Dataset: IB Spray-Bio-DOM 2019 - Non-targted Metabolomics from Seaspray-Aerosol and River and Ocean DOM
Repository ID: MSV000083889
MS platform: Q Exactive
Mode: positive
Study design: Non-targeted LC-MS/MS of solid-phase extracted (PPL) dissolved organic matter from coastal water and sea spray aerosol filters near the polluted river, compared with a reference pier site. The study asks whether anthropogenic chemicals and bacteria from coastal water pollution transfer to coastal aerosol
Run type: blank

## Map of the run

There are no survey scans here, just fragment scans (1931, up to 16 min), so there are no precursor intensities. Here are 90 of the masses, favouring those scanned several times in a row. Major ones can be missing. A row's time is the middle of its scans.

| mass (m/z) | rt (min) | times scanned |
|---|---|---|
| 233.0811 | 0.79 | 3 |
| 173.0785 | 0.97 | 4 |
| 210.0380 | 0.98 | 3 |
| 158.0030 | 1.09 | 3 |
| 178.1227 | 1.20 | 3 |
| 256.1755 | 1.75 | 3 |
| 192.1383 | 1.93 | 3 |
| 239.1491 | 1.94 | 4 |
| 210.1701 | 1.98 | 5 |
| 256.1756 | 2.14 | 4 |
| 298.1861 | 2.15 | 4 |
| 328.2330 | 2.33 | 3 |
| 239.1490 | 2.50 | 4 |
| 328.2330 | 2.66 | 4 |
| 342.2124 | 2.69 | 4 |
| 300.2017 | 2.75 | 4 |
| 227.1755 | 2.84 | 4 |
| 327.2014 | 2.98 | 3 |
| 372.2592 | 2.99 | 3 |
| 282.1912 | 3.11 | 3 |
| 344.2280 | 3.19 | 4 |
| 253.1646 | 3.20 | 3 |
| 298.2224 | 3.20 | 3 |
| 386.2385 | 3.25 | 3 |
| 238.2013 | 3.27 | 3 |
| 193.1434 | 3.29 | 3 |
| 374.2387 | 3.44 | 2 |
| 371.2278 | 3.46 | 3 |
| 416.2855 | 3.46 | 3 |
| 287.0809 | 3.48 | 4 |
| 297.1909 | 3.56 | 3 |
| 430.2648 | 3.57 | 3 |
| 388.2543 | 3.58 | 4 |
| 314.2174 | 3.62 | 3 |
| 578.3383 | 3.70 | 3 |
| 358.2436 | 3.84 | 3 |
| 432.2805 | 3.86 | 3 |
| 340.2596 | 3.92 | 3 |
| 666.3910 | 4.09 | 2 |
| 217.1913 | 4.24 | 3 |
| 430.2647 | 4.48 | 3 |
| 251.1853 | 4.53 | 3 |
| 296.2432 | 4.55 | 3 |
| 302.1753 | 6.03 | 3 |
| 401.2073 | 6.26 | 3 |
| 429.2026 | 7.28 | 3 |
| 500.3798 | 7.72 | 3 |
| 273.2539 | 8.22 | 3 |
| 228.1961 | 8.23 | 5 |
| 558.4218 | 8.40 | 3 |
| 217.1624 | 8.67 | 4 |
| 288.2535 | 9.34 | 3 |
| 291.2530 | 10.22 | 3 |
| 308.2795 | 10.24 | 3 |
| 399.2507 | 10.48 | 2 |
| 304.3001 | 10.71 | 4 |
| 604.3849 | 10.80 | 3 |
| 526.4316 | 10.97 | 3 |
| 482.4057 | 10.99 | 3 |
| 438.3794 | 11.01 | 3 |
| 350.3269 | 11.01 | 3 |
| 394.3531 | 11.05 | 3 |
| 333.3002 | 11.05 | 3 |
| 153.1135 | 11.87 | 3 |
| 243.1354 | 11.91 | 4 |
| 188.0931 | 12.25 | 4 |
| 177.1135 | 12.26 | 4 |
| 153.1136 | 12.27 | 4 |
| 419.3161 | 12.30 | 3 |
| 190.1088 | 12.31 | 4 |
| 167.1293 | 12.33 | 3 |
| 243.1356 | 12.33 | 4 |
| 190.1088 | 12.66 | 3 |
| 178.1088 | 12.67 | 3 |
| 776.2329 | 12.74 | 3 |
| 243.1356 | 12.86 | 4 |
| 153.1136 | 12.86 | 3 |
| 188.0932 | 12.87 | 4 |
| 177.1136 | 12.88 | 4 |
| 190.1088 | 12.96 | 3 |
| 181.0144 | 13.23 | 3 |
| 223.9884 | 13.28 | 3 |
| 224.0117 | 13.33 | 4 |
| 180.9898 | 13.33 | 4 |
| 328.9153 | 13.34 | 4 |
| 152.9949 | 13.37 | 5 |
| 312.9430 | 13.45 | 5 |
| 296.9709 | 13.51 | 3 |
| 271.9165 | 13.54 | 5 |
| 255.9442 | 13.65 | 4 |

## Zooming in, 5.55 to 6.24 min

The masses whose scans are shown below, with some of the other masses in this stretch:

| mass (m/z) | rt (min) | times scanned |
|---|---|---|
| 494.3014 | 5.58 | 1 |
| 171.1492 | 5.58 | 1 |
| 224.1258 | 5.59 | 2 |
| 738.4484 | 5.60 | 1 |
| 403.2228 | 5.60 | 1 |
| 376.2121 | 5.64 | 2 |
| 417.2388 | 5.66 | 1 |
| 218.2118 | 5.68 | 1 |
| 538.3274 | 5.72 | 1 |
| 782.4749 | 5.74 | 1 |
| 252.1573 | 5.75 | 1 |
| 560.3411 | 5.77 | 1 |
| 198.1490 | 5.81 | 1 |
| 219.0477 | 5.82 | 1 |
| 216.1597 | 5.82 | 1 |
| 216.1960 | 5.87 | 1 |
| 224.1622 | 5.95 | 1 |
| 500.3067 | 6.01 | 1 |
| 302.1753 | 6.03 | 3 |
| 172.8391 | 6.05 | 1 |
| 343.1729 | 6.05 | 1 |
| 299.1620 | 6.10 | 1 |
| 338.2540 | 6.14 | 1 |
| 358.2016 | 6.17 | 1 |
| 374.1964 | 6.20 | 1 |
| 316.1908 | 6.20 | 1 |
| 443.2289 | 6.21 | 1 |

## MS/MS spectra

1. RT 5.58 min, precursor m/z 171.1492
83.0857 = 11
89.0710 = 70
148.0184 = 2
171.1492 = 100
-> Likely formula C9H18N2O ([M+H]+, ion C9H19N2O+).
Possible structures for C9H18N2O [M+H]+ (probability): 0.08 2-amino-N-cyclohexylpropanamide, CC(N)C(=O)NC1CCCCC1; 0.04 2-(methylamino)-N-(1-methylcyclopentyl)acetamide, CNCC(=O)NC1(C)CCCC1; 0.04 1-Cyclohexyl-3-ethylurea, CCNC(=O)NC1CCCCC1; 0.84 none of these
Peaks: 83.0857 = C6H11+ (loss of C3H8N2O); 89.0710 = C3H9N2O+ (loss of C6H10); 171.1492 = precursor

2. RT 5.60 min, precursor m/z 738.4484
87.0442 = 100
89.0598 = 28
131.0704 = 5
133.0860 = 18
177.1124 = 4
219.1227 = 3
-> Likely formula C32H64O17 ([M+NH4]+, ion C32H68NO17+). Class: Organooxygen compounds.
Possible structures for C32H64O17 [M+NH4]+ (probability): 0.44 CC(=O)OCCOCCOCCOCCOCCOCCOCCOCCOCCOCCOCCOCCOCCOCCOCCO; 0.56 none of these
Peaks: 87.0442 = C4H7O2+; 89.0598 = C4H9O2+; 131.0704 = C6H11O3+; 133.0860 = C6H13O3+

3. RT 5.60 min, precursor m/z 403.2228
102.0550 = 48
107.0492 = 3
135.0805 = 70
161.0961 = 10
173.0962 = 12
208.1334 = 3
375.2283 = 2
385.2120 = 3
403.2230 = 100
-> Likely formula C22H30N2O5 ([M+H]+, ion C22H31N2O5+).
Possible structures for C22H30N2O5 [M+H]+ (probability): 0.12 CC(C)(c1ccc(OCC(O)CN)cc1)c1ccc(OCC(O)CNC=O)cc1 (in silico); 0.88 none of these
Peaks: 102.0550 = C4H8NO2+; 135.0805 = C9H11O+; 161.0961 = C11H13O+; 173.0962 = C12H13O+; 385.2120 = C22H29N2O4+ (loss of H2O); 403.2230 = precursor

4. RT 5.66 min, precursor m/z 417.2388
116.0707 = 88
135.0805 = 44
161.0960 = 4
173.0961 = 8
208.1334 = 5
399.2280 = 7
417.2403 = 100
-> Likely formula C23H32N2O5 ([M+H]+, ion C23H33N2O5+).
Possible structures for C23H32N2O5 [M+H]+ (probability): 0.16 CC(=O)NCC(O)COc1ccc(C(C)(C)c2ccc(OCC(O)CN)cc2)cc1 (in silico); 0.84 none of these
Peaks: 116.0707 = C5H10NO2+; 135.0805 = C9H11O+; 161.0960 = C11H13O+; 173.0961 = C12H13O+; 208.1334 = C12H18NO2+; 399.2280 = C23H31N2O4+ (loss of H2O); 417.2403 = precursor

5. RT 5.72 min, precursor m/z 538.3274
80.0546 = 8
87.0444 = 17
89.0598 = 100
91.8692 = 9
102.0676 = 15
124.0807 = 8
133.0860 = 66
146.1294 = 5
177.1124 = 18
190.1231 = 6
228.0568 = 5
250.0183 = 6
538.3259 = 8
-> Fragments with one fitting formula: 133.0860 C6H13O3+, 89.0598 C4H9O2+, 87.0444 C4H7O2+. Formula candidates: C27H50NNaO6P+ 0.09.

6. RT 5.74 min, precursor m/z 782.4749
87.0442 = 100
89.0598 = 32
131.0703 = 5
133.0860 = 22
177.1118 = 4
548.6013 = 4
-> Ion formula probably C34H72NO18+.
Possible structures (probability): 0.46 CC(=O)OCCOCCOCCOCCOCCOCCOCCOCCOCCOCCOCCOCCOCCOCCOCCOCCO as [M+NH4]+; 0.04 NOCCOCCOCCOCCOCCOCCOCCOCCOCCOCCOCCOCCOCCOCCOCCOCCOCCO as [M+H]+; 0.50 none of these
Peaks: 87.0442 = C4H7O2+; 89.0598 = C4H9O2+; 131.0703 = C6H11O3+; 133.0860 = C6H13O3+; 177.1118 = C8H17O4+

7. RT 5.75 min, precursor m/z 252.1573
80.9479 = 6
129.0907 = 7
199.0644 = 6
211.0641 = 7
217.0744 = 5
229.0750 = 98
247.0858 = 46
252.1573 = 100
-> Composition C12H23NNaO3+; not identified further. Another ion of the same compound would help confirm this. Much of the strong signal is not assigned to this ion.

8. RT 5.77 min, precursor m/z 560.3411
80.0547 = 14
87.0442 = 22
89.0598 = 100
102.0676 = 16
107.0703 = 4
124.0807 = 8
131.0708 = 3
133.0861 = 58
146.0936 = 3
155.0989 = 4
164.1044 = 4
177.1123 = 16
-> Fragments with one fitting formula: 133.0861 C6H13O3+, 89.0598 C4H9O2+, 87.0442 C4H7O2+.

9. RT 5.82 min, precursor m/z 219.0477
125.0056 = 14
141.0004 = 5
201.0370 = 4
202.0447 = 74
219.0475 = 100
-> Composition C12H11O2S+; not identified further.
Peaks: 125.0056 = C6H5OS+ (loss of C6H6O); 141.0004 = C6H5O2S+ (loss of C6H6); 201.0370 = C12H9OS+ (loss of H2O); 202.0447 = C12H10OS+•; 219.0475 = precursor

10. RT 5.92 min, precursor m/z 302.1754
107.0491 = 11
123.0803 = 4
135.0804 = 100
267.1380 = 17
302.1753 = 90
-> Composition C18H24NO3+; not identified further.
Peaks: 107.0491 = C7H7O+; 135.0804 = C9H11O+; 267.1380 = C18H19O2+ (loss of H2O + NH3); 302.1753 = precursor

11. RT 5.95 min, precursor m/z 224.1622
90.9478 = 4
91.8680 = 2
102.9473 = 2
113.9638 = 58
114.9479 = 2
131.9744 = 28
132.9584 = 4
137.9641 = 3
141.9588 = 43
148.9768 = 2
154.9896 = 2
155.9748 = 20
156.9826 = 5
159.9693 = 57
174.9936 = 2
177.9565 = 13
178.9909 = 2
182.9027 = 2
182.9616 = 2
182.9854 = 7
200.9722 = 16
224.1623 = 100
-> Likely inorganic or metal-containing ion.

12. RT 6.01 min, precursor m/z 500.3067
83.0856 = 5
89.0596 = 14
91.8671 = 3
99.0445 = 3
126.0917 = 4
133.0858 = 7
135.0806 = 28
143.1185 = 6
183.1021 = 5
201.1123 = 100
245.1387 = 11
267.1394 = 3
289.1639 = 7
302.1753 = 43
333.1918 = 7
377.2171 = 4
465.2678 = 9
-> Likely formula C22H42O11 ([M+NH4]+, ion C22H46NO11+).
Peaks: 83.0856 = C6H11+; 89.0596 = C4H9O2+; 133.0858 = C6H13O3+; 135.0806 = C9H11O+; 183.1021 = C10H15O3+; 201.1123 = C10H17O4+; 245.1387 = C12H21O5+

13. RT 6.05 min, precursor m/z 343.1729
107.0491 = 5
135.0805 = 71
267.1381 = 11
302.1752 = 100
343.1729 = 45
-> Composition C15H28NaO7+; not identified further. Another ion of the same compound would help confirm this.

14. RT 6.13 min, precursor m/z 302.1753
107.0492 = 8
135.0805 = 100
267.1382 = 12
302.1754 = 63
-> Composition C18H24NO3+; not identified further.
Peaks: 107.0492 = C7H7O+; 135.0805 = C9H11O+; 267.1382 = C18H19O2+ (loss of H2O + NH3); 302.1754 = precursor

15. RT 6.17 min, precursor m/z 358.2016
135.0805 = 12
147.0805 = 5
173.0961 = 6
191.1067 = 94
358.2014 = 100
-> Composition C21H28NO4+; not identified further.
Peaks: 135.0805 = C9H11O+; 147.0805 = C10H11O+; 173.0961 = C12H13O+; 191.1067 = C12H15O2+; 358.2014 = precursor

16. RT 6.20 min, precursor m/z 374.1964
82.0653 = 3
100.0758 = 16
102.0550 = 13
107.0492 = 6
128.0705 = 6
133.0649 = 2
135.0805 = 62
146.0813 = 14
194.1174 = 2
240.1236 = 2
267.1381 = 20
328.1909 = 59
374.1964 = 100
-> Likely formula C21H27NO5 ([M+H]+, ion C21H28NO5+).
Possible structures for C21H27NO5 [M+H]+ (probability): 0.13 CC(NCC(O)COc1ccc(C(C)(C)c2ccc(O)cc2)cc1)C(=O)O (in silico); 0.87 none of these
Peaks: 82.0653 = C5H8N+; 100.0758 = C5H10NO+; 102.0550 = C4H8NO2+; 107.0492 = C7H7O+; 128.0705 = C6H10NO2+; 135.0805 = C9H11O+; 146.0813 = C6H12NO3+; 267.1381 = C18H19O2+; 328.1909 = C20H26NO3+ (loss of CH2O2); 374.1964 = precursor

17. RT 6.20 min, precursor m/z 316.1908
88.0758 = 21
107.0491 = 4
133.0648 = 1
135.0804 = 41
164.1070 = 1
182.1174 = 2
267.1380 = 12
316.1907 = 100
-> Likely formula C19H25NO3 ([M+H]+, ion C19H26NO3+).
Possible structures for C19H25NO3 [M+H]+ (probability): 0.21 CNCC(O)COc1ccc(C(C)(C)c2ccc(O)cc2)cc1 (in silico); 0.79 none of these
Peaks: 88.0758 = C4H10NO+; 107.0491 = C7H7O+; 135.0804 = C9H11O+; 182.1174 = C10H16NO2+; 267.1380 = C18H19O2+; 316.1907 = precursor

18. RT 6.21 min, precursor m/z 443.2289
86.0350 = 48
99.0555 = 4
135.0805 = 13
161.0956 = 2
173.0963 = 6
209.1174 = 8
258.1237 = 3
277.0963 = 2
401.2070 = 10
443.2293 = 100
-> Likely formula C23H30N4O5 ([M+H]+, ion C23H31N4O5+).
Peaks: 99.0555 = C4H7N2O+; 135.0805 = C9H11O+; 161.0956 = C11H13O+; 173.0963 = C12H13O+; 209.1174 = C12H17O3+; 258.1237 = C14H16N3O2+; 401.2070 = C22H29N2O5+ (loss of CH2N2); 443.2293 = precursor

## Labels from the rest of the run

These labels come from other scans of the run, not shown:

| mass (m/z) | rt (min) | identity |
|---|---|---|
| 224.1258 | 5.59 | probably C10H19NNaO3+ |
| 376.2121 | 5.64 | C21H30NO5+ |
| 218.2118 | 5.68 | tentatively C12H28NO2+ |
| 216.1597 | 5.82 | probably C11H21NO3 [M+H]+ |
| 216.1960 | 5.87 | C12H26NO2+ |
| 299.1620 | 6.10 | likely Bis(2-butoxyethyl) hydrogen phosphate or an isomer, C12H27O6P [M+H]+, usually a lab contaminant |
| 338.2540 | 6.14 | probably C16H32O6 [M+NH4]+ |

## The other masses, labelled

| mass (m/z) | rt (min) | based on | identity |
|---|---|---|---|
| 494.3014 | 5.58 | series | probably an ethoxylated polymer, in a series with steps of C2H4O |
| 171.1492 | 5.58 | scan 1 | probably C9H18N2O [M+H]+ |
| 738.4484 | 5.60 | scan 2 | probably C32H64O17 [M+NH4]+, in a PEG-type series, so probably a contaminant |
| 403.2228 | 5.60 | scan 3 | probably C22H30N2O5 [M+H]+ |
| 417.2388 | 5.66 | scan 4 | probably C23H32N2O5 [M+H]+ |
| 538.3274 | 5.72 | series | probably an ethoxylated polymer, in a series with steps of C2H4O |
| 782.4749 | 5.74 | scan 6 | tentatively C34H72NO18+, in a PEG-type series, so probably a contaminant |
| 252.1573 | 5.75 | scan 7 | probably C12H23NNaO3+ (the spectrum may be mixed) |
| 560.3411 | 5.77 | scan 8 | unassigned |
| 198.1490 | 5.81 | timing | probably [M+H-H2O]+ of the molecule that gives 216.1597 (C11H21NO3) |
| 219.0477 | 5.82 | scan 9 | C12H11O2S+ |
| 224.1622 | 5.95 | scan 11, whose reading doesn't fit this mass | unassigned |
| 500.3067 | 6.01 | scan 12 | probably C22H42O11 [M+NH4]+ |
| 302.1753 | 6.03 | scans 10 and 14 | C18H24NO3+ |
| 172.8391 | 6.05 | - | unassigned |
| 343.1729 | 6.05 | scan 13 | probably C15H28NaO7+ |
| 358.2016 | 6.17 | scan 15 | C21H28NO4+ |
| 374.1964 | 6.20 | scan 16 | probably C21H27NO5 [M+H]+ |
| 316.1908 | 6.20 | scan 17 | probably C19H25NO3 [M+H]+ |
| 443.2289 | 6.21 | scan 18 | probably C23H30N4O5 [M+H]+ |

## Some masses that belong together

- At 5.82 min, 2 masses probably come from one molecule, C11H21NO3: 216.1597 [M+H]+ and 198.1490 [M+H-H2O]+.